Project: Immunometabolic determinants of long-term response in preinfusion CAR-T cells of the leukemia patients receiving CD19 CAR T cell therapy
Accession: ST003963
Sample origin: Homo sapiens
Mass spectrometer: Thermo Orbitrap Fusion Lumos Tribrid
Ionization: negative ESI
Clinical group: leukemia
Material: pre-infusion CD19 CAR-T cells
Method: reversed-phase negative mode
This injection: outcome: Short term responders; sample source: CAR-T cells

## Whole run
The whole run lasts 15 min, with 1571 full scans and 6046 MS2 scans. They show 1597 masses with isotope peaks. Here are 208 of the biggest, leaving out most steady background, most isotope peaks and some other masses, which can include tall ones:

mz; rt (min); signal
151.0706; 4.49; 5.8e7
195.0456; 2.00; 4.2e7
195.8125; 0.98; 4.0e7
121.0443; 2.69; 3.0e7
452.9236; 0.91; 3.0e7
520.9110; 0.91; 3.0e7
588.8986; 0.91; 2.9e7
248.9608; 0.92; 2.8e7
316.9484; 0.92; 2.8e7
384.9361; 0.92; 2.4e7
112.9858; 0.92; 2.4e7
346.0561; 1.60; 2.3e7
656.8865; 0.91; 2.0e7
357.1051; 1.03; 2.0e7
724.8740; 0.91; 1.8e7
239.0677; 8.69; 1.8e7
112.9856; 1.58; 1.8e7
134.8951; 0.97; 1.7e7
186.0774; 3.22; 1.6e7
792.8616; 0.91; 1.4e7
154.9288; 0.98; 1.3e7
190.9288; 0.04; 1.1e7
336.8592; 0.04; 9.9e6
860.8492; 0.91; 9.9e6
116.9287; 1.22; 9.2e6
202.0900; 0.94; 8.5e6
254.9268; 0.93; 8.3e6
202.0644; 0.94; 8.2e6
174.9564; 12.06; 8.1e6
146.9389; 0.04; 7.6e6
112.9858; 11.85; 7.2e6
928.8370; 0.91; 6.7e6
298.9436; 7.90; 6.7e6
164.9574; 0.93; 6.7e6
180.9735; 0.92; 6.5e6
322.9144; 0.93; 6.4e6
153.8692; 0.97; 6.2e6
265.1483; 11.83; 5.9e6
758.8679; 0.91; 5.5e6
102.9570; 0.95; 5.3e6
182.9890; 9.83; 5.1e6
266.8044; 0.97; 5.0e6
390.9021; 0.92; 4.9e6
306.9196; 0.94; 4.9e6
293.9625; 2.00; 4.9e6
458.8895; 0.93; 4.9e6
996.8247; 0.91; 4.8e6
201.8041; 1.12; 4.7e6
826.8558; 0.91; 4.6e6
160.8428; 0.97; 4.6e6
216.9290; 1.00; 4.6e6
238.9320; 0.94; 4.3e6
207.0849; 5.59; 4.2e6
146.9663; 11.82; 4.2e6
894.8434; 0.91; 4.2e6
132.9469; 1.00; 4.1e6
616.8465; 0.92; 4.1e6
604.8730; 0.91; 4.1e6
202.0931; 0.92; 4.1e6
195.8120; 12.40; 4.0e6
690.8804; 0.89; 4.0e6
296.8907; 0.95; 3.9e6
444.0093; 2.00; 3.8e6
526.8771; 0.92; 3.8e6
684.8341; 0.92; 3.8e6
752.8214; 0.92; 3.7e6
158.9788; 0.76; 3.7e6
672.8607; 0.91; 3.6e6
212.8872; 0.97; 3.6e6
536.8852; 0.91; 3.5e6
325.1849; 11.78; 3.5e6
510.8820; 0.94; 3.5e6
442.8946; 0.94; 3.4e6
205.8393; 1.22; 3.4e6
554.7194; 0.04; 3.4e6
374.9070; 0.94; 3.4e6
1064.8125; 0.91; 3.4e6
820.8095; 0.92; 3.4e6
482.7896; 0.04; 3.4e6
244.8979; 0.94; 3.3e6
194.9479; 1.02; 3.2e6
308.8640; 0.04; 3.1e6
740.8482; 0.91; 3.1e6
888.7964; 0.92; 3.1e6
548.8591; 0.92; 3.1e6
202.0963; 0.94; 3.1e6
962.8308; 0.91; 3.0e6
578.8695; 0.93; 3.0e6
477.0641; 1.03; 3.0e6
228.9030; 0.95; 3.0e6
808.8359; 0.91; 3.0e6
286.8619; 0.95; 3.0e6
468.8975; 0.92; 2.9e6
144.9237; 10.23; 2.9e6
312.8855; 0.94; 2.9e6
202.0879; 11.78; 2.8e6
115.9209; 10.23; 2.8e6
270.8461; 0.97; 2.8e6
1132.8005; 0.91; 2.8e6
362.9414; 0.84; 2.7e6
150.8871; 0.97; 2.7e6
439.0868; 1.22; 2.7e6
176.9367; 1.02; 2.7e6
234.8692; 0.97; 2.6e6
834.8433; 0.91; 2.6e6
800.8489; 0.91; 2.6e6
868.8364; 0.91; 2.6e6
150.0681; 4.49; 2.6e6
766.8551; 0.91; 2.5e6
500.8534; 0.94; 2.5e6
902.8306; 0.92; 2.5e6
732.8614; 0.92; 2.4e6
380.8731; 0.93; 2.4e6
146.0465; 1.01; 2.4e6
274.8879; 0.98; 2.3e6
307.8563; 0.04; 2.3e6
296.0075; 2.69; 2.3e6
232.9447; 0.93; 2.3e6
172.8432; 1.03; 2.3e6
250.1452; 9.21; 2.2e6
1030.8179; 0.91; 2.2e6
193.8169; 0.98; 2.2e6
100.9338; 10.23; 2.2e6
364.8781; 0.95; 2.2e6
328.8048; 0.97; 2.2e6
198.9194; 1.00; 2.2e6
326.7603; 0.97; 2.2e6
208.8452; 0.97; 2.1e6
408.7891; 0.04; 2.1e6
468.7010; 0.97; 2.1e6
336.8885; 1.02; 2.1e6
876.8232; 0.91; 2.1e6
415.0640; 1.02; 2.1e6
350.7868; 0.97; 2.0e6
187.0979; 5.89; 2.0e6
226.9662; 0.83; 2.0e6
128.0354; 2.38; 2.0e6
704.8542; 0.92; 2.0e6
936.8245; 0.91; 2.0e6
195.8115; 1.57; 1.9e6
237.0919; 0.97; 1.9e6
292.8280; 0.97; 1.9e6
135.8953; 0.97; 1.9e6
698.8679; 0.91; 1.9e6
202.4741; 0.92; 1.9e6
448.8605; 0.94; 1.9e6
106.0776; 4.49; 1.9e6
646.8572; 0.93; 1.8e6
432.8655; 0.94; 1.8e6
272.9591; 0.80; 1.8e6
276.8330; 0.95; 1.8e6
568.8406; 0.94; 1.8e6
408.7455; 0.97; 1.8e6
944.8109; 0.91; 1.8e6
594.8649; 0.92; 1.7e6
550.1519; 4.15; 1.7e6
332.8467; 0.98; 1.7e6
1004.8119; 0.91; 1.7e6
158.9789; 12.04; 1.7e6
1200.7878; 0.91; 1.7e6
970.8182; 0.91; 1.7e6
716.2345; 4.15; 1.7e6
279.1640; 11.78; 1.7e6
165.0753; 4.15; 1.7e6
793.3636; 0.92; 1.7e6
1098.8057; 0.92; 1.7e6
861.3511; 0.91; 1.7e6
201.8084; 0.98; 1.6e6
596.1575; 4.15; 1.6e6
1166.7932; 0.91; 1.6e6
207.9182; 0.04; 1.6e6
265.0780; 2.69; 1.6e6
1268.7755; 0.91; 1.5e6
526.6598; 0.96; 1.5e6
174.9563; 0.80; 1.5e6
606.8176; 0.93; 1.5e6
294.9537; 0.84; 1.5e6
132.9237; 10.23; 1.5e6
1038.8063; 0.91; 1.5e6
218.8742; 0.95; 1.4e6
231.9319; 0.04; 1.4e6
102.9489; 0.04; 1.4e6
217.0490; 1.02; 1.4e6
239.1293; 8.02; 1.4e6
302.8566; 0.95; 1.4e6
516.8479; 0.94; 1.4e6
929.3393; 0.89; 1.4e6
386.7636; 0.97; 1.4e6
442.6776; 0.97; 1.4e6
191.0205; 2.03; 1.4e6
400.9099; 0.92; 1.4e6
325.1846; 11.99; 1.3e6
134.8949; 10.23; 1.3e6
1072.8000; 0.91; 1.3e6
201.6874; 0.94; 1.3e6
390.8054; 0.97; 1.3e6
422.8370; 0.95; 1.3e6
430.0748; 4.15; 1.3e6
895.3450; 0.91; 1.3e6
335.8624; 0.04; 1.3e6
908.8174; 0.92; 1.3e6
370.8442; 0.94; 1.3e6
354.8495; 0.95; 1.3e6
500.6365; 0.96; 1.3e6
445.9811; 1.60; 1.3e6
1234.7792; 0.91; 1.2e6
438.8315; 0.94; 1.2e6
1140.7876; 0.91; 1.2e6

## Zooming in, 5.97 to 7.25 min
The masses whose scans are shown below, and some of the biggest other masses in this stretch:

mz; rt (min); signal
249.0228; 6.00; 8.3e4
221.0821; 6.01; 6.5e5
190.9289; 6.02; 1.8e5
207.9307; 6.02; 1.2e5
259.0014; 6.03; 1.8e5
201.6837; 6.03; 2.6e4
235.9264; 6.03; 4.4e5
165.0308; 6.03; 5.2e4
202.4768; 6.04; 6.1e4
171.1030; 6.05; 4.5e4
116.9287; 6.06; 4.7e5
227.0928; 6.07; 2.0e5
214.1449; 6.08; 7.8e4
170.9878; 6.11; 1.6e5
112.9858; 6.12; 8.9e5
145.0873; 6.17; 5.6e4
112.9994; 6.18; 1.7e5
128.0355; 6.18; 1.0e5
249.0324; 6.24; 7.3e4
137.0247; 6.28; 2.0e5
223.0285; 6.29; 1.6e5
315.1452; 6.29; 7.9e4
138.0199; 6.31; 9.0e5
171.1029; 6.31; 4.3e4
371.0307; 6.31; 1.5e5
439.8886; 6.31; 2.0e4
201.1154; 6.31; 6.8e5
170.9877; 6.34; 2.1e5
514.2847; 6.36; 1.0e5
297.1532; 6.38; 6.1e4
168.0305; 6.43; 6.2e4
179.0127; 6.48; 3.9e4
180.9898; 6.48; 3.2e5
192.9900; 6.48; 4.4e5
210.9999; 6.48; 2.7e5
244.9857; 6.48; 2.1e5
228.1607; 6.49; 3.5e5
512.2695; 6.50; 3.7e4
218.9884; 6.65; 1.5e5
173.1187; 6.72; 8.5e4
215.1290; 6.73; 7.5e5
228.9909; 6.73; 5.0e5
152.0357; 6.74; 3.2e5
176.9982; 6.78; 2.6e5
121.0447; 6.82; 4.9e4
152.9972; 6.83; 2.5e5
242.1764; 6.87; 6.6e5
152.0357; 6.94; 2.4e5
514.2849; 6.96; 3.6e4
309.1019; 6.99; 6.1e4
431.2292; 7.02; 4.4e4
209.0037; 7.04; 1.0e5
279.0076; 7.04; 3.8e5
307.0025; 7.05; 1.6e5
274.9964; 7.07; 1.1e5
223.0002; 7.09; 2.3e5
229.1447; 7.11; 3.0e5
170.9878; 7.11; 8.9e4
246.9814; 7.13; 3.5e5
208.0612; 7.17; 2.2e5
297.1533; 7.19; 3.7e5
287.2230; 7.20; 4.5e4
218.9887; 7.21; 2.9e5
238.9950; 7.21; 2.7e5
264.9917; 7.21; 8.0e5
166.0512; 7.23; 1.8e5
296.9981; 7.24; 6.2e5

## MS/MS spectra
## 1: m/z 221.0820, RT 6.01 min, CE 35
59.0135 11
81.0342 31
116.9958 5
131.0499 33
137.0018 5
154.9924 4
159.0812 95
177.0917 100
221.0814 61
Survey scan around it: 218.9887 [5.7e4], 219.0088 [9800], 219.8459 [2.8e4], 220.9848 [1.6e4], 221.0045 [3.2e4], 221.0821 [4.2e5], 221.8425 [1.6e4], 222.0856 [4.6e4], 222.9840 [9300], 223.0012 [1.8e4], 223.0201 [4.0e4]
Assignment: Ion C12H13O4-, likely [M-H]- of C12H14O4; structure open.
Annotated peaks:
  59.0135 C2H3O2-
  81.0342 C5H5O-
  131.0499 C9H7O- (C3H6O3 lost)
  159.0812 C11H11O- (CH2O3 lost)
  177.0917 C11H13O2- (CO2 lost)
  221.0814 C12H13O4- (precursor)

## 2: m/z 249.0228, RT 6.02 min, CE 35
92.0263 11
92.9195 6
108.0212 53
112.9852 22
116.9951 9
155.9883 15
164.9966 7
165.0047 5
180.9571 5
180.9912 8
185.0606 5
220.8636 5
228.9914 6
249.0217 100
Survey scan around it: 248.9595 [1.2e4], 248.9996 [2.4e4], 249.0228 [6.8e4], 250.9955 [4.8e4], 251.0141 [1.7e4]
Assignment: Composition C12H9O4S-; not identified further. Class: Benzene and substituted derivatives.
Annotated peaks:
  92.0263 C6H4O-•
  108.0212 C6H4O2-•
  155.9883 C6H4O3S-•
  185.0606 C12H9O2- (O2S lost)
  249.0217 C12H9O4S- (precursor)

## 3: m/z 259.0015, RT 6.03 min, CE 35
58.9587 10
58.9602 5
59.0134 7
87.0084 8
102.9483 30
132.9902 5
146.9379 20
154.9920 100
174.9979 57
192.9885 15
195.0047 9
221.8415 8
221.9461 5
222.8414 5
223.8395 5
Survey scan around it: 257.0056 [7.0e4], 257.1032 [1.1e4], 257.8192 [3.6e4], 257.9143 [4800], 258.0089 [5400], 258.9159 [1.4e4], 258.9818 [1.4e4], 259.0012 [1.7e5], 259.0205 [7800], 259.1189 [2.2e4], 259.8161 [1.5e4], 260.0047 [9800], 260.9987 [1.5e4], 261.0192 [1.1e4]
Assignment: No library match. No formula scored well.

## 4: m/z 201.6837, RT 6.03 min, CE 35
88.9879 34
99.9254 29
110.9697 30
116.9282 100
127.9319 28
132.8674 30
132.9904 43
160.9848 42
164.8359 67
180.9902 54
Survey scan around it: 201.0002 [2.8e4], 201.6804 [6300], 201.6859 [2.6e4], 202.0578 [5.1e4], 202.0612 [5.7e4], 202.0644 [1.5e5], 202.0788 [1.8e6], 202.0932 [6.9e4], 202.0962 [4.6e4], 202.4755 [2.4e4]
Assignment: Likely inorganic or metal-containing ion. The spectrum may be mixed.

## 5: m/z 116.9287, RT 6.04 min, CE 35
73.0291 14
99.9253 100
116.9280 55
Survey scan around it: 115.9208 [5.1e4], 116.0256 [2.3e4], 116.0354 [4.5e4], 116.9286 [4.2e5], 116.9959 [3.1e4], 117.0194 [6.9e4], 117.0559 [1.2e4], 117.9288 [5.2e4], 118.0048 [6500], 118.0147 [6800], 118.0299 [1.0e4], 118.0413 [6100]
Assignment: Likely inorganic or metal-containing ion. A better scan would help confirm this.

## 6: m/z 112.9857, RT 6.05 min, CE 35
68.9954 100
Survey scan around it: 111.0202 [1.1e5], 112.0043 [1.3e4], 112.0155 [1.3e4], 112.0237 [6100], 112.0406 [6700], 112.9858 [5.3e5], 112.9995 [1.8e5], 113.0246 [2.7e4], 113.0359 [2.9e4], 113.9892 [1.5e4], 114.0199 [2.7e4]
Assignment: Likely Trifluoroacetic acid, O=C(O)C(F)(F)F (C2HF3O2, [M-H]-). Class: Carboxylic acids and derivatives. A better scan would help confirm this.
Annotated peaks:
  68.9954 CF3- (CO2 lost)
Ranked candidates for C2HF3O2 [M-H]-:
  Trifluoroacetic acid, O=C(O)C(F)(F)F (77%)
  something else (23%)

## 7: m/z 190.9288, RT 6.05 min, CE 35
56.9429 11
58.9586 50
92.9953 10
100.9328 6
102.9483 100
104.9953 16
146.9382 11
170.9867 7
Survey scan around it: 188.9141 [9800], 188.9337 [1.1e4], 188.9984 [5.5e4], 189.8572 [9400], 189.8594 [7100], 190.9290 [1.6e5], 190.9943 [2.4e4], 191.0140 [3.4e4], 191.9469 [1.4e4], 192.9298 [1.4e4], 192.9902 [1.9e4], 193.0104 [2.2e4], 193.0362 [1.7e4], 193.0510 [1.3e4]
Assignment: Likely inorganic or metal-containing ion.

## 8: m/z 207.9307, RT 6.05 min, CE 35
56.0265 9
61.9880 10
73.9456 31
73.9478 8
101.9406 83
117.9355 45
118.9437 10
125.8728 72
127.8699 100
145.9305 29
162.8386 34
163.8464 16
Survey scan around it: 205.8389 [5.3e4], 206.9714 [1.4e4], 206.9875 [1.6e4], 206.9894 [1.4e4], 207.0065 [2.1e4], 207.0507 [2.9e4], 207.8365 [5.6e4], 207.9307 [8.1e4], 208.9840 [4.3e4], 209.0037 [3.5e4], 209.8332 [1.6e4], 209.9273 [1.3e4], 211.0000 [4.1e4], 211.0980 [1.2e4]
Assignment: Likely inorganic or metal-containing ion.

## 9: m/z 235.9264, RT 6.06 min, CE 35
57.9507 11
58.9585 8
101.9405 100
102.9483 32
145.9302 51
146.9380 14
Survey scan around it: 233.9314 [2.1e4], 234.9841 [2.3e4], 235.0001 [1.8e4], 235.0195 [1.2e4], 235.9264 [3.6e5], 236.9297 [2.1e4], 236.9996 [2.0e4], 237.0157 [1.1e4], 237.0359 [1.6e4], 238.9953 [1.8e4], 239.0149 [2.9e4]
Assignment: Likely inorganic or metal-containing ion.

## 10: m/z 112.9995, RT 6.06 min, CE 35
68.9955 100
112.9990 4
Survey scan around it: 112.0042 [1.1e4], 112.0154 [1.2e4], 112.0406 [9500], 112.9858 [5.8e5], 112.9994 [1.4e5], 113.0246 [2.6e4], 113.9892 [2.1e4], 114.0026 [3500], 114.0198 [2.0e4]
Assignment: Ion formula probably C3HN2O3-. A better scan would help confirm this. Much of the strong signal is not assigned to this ion. The spectrum may be mixed.

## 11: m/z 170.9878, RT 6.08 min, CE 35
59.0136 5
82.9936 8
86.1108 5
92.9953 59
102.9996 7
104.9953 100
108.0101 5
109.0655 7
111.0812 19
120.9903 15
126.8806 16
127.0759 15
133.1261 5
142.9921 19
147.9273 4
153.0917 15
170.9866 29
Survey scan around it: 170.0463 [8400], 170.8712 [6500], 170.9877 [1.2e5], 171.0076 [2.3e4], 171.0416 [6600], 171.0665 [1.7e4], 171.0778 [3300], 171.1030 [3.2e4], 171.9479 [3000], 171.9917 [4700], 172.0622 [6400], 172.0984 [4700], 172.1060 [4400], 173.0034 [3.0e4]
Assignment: Ion formula probably C5F5O-.
Annotated peaks:
  82.9936 C4FO- (CF4 lost)
  92.9953 C3F3- (C2F2O lost)
  104.9953 C4F3- (CF2O lost)
  120.9903 C4F3O- (CF2 lost)
  142.9921 C4F5- (CO lost)
  170.9866 C5F5O- (precursor)
Ranked candidates for C5HF5O [M-H]-:
  3,4,4,5,5-pentafluorocyclopent-2-en-1-one, O=C1C=C(F)C(F)(F)C1(F)F (7%)
  2,3,4,5,6-pentafluoro-2H-pyran, FC1=C(F)C(F)=C(F)C(F)O1 (4%)
  O=C1C(F)=CC(F)(F)C1(F)F (in silico) (4%)
  something else (85%)

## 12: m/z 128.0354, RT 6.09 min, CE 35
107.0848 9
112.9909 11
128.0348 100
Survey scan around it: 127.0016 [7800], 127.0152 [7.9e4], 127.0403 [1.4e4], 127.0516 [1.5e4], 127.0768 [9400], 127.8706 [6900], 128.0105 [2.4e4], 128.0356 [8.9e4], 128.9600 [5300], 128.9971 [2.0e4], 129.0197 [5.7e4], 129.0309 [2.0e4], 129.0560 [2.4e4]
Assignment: Composition C5H6NO3-; not identified further. A better scan would help confirm this.

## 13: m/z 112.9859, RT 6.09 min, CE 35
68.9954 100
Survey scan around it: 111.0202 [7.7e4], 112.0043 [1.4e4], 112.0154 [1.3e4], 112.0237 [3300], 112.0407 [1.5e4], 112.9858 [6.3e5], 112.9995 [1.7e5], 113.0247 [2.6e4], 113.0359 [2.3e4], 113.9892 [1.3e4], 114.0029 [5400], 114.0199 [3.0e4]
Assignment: Likely Trifluoroacetic acid, O=C(O)C(F)(F)F (C2HF3O2, [M-H]-). Class: Carboxylic acids and derivatives. A better scan would help confirm this.
Annotated peaks:
  68.9954 CF3- (CO2 lost)
Ranked candidates for C2HF3O2 [M-H]-:
  Trifluoroacetic acid, O=C(O)C(F)(F)F (77%)
  something else (23%)

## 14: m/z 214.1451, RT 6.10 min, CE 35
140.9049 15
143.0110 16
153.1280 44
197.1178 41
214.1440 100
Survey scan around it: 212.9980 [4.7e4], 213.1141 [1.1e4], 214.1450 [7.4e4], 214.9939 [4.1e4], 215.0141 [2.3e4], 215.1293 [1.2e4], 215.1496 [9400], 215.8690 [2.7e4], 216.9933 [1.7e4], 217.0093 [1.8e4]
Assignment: Composition C11H20NO3-; not identified further. Class: Carboxylic acids and derivatives.
Annotated peaks:
  153.1280 C10H17O- (CH3NO2 lost)
  197.1178 C11H17O3- (NH3 lost)
  214.1440 C11H20NO3- (precursor)

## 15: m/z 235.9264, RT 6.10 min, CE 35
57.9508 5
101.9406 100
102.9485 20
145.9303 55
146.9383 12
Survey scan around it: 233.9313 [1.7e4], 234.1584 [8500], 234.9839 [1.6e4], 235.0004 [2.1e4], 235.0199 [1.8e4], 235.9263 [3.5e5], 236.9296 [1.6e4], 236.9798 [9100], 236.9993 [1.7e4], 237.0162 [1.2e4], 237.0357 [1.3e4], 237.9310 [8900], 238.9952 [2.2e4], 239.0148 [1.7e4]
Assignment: Likely inorganic or metal-containing ion.

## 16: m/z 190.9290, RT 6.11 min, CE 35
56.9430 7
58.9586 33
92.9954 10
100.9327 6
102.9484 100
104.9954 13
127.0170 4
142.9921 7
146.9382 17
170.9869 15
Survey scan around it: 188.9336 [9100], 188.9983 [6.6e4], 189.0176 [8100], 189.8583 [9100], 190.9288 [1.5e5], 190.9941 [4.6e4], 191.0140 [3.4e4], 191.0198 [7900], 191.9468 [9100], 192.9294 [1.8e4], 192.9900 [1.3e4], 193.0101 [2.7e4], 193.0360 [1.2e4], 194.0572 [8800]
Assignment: Likely inorganic or metal-containing ion.

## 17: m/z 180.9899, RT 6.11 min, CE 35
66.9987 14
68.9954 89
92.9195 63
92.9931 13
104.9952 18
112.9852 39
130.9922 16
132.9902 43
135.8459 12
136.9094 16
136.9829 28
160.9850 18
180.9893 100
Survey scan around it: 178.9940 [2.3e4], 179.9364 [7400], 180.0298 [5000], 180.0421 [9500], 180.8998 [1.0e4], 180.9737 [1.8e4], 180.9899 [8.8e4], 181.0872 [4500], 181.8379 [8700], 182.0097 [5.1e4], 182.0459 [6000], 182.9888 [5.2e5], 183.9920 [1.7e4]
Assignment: Composition C4F7-; not identified further. This ion alone may not settle the call.

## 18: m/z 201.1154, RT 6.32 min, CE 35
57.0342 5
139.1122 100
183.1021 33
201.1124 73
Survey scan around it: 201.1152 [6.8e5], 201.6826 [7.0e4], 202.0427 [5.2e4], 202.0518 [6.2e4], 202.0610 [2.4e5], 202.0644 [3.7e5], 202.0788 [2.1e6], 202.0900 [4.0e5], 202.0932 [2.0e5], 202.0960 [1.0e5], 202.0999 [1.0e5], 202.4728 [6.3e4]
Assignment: Ion C10H17O4-, likely [M-H]- of C10H18O4; structure open.
Annotated peaks:
  57.0342 C3H5O-
  139.1122 C9H15O- (CH2O3 lost)
  183.1021 C10H15O3- (H2O lost)
  201.1124 C10H17O4- (precursor)
Ranked candidates for C10H18O4 [M-H]-:
  Sebacic acid, O=C(O)CCCCCCCCC(=O)O (16%)
  something else (84%)

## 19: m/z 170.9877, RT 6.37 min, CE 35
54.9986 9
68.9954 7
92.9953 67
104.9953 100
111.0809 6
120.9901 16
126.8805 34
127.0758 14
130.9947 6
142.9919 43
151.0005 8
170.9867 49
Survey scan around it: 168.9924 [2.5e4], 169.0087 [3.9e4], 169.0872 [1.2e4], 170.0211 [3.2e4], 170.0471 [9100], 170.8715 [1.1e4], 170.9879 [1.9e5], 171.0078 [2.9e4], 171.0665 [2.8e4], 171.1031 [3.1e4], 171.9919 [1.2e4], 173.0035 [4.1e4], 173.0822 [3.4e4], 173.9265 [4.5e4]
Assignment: Ion formula probably C5F5O-.
Annotated peaks:
  54.9986 C3F-
  68.9954 CF3-
  92.9953 C3F3- (C2F2O lost)
  104.9953 C4F3- (CF2O lost)
  120.9901 C4F3O- (CF2 lost)
  142.9919 C4F5- (CO lost)
  170.9867 C5F5O- (precursor)
Ranked candidates for C5HF5O [M-H]-:
  3,4,4,5,5-pentafluorocyclopent-2-en-1-one, O=C1C=C(F)C(F)(F)C1(F)F (7%)
  2,3,4,5,6-pentafluoro-2H-pyran, FC1=C(F)C(F)=C(F)C(F)O1 (4%)
  O=C1C(F)=CC(F)(F)C1(F)F (in silico) (4%)
  something else (85%)

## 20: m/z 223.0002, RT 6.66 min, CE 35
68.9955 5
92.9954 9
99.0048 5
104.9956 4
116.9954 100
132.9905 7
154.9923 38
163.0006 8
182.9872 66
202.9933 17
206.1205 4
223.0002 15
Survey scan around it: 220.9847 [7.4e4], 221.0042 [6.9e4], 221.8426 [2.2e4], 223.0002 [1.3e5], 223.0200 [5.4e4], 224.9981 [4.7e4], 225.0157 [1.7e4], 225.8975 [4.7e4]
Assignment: Ion C6H2F7O-, likely [M-H]- of C6H3F7O; structure open.
Annotated peaks:
  68.9955 CF3-
  92.9954 C3F3-
  99.0048 C5HF2-
  104.9956 C4F3-
  116.9954 C5F3-
  202.9933 C6HF6O- (HF lost)
  223.0002 C6H2F7O- (precursor)

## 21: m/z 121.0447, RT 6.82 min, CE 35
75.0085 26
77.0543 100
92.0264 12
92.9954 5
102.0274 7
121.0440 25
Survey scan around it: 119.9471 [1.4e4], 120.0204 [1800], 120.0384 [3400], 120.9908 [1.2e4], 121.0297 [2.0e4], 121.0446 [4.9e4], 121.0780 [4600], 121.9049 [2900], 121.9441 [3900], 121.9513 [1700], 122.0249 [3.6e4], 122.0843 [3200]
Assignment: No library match. No formula scored well. Mass differences fit CO2 to 77.0543.

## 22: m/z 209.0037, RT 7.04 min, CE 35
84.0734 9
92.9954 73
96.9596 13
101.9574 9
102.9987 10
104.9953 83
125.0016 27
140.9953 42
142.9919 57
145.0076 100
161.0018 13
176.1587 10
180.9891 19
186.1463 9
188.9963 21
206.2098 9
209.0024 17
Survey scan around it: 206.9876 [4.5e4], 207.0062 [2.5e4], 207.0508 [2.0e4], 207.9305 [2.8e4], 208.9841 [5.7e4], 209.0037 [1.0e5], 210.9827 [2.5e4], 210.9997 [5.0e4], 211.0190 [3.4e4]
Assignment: Ion C5H3F6O2-, likely [M-H]- of C5H4F6O2; structure open.
Annotated peaks:
  92.9954 C3F3-
  104.9953 C4F3-
  125.0016 C4HF4- (CH2F2O2 lost)
  142.9919 C4F5- (CH3FO2 lost)
  145.0076 C4H2F5- (CHFO2 lost)
  161.0018 C4H2F5O- (CHFO lost)
  209.0024 C5H3F6O2- (precursor)

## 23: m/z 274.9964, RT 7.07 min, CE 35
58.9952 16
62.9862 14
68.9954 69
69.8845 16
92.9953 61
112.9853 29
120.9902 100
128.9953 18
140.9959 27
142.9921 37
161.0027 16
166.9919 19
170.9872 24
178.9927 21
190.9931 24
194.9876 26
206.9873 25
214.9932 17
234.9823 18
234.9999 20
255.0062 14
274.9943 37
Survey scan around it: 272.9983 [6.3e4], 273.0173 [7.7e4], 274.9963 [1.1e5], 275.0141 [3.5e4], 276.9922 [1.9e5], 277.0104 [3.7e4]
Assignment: Ion formula probably C9H2F7O2-.
Annotated peaks:
  68.9954 CF3-
  92.9953 C3F3-
  112.9853 C2F3O2-
  120.9902 C4F3O-
  166.9919 C6F5-
  190.9931 C5HF6O- (C4HFO lost)
  274.9943 C9H2F7O2- (precursor)

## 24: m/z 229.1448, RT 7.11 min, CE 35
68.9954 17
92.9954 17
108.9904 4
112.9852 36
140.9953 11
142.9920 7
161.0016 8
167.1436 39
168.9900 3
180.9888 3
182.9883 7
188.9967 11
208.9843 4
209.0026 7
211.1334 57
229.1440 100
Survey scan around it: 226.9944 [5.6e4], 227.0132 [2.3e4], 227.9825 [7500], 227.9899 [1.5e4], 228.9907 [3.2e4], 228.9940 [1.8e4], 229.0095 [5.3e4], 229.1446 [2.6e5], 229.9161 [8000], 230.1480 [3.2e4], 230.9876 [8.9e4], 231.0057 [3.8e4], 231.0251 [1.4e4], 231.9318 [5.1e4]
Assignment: A weak lead: FA 12:1;O2, C12H22O4, [M-H]-.

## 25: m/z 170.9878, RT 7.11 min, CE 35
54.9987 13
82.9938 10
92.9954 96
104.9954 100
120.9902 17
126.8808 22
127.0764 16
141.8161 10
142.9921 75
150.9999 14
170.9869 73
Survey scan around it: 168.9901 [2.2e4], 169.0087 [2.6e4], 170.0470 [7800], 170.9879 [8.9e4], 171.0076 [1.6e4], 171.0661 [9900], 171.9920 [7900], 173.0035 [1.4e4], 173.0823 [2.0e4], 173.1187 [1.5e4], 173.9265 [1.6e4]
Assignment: Ion formula probably C5F5O-.
Annotated peaks:
  54.9987 C3F-
  82.9938 C4FO- (CF4 lost)
  92.9954 C3F3- (C2F2O lost)
  104.9954 C4F3- (CF2O lost)
  120.9902 C4F3O- (CF2 lost)
  142.9921 C4F5- (CO lost)
  170.9869 C5F5O- (precursor)
Ranked candidates for C5HF5O [M-H]-:
  3,4,4,5,5-pentafluorocyclopent-2-en-1-one, O=C1C=C(F)C(F)(F)C1(F)F (7%)
  2,3,4,5,6-pentafluoro-2H-pyran, FC1=C(F)C(F)=C(F)C(F)O1 (4%)
  O=C1C(F)=CC(F)(F)C1(F)F (in silico) (4%)
  something else (85%)

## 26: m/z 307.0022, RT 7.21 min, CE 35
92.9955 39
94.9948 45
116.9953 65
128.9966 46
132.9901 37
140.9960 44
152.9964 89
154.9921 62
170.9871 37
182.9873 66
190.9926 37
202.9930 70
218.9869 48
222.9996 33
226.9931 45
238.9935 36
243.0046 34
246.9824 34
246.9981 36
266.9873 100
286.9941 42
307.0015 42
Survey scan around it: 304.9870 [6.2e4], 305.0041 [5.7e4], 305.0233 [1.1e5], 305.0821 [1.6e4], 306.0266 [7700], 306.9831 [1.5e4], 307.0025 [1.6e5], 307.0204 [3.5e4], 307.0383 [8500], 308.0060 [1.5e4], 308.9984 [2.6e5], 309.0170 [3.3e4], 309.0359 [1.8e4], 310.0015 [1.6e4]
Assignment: Possibly a dimer of the ion at 152.9964. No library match. No formula scored well. Mass differences fit HF to 286.9941.

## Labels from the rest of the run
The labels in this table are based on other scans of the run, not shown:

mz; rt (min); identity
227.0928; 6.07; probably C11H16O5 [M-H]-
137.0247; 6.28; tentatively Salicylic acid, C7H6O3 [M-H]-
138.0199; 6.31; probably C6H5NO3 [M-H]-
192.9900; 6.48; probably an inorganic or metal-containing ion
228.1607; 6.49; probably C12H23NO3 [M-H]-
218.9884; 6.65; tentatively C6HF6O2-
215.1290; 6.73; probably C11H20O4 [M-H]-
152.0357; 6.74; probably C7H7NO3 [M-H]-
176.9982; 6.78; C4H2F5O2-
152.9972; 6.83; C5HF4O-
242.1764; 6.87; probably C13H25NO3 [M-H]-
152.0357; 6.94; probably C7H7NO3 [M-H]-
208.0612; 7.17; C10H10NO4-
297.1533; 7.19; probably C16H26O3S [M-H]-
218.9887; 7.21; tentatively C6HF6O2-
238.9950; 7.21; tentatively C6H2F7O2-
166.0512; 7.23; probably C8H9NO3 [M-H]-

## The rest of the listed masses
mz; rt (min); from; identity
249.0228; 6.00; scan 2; C12H9O4S-
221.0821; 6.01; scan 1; probably C12H14O4 [M-H]-
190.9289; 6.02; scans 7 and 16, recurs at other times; probably an inorganic or metal-containing ion (perhaps background, or a peak's tail)
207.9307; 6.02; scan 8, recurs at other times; probably an inorganic or metal-containing ion (perhaps background, or a peak's tail)
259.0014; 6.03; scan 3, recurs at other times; no label (perhaps background, or a peak's tail)
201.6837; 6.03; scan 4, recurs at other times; probably an inorganic or metal-containing ion (perhaps background, or a peak's tail)
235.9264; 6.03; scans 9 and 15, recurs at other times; probably an inorganic or metal-containing ion (perhaps background, or a peak's tail)
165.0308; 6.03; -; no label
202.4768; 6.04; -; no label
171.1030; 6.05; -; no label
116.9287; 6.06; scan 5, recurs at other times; probably an inorganic or metal-containing ion (perhaps background, or a peak's tail)
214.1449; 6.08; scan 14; C11H20NO3-
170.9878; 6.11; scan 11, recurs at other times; tentatively C5F5O- (perhaps background, or a peak's tail)
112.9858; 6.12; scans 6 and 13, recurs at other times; likely Trifluoroacetic acid, C2HF3O2 [M-H]-, usually a lab contaminant (perhaps background, or a peak's tail)
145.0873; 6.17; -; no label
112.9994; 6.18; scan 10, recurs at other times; tentatively C3HN2O3- (the spectrum may be mixed) (perhaps background, or a peak's tail)
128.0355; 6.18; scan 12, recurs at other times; probably C5H6NO3- (perhaps background, or a peak's tail)
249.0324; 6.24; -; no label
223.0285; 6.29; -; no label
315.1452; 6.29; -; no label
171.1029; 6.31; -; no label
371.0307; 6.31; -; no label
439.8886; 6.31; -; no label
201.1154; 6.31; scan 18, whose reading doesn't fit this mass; no label
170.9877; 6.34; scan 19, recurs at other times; tentatively C5F5O- (perhaps background, or a peak's tail)
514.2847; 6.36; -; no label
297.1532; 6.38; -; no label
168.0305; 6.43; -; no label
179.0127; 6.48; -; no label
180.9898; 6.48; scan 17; probably C4F7-
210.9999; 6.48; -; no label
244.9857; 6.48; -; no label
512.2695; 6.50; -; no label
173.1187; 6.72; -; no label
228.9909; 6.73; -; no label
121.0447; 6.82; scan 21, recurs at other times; no label (perhaps background, or a peak's tail)
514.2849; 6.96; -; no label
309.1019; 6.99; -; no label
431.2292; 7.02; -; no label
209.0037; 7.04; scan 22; probably C5H4F6O2 [M-H]-
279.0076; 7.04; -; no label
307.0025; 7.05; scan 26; no label
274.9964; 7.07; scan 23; tentatively C9H2F7O2-
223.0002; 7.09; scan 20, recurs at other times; probably C6H3F7O [M-H]- (perhaps background, or a peak's tail)
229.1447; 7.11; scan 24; tentatively FA 12:1;O2, C12H22O4 [M-H]-
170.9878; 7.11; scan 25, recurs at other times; tentatively C5F5O- (perhaps background, or a peak's tail)
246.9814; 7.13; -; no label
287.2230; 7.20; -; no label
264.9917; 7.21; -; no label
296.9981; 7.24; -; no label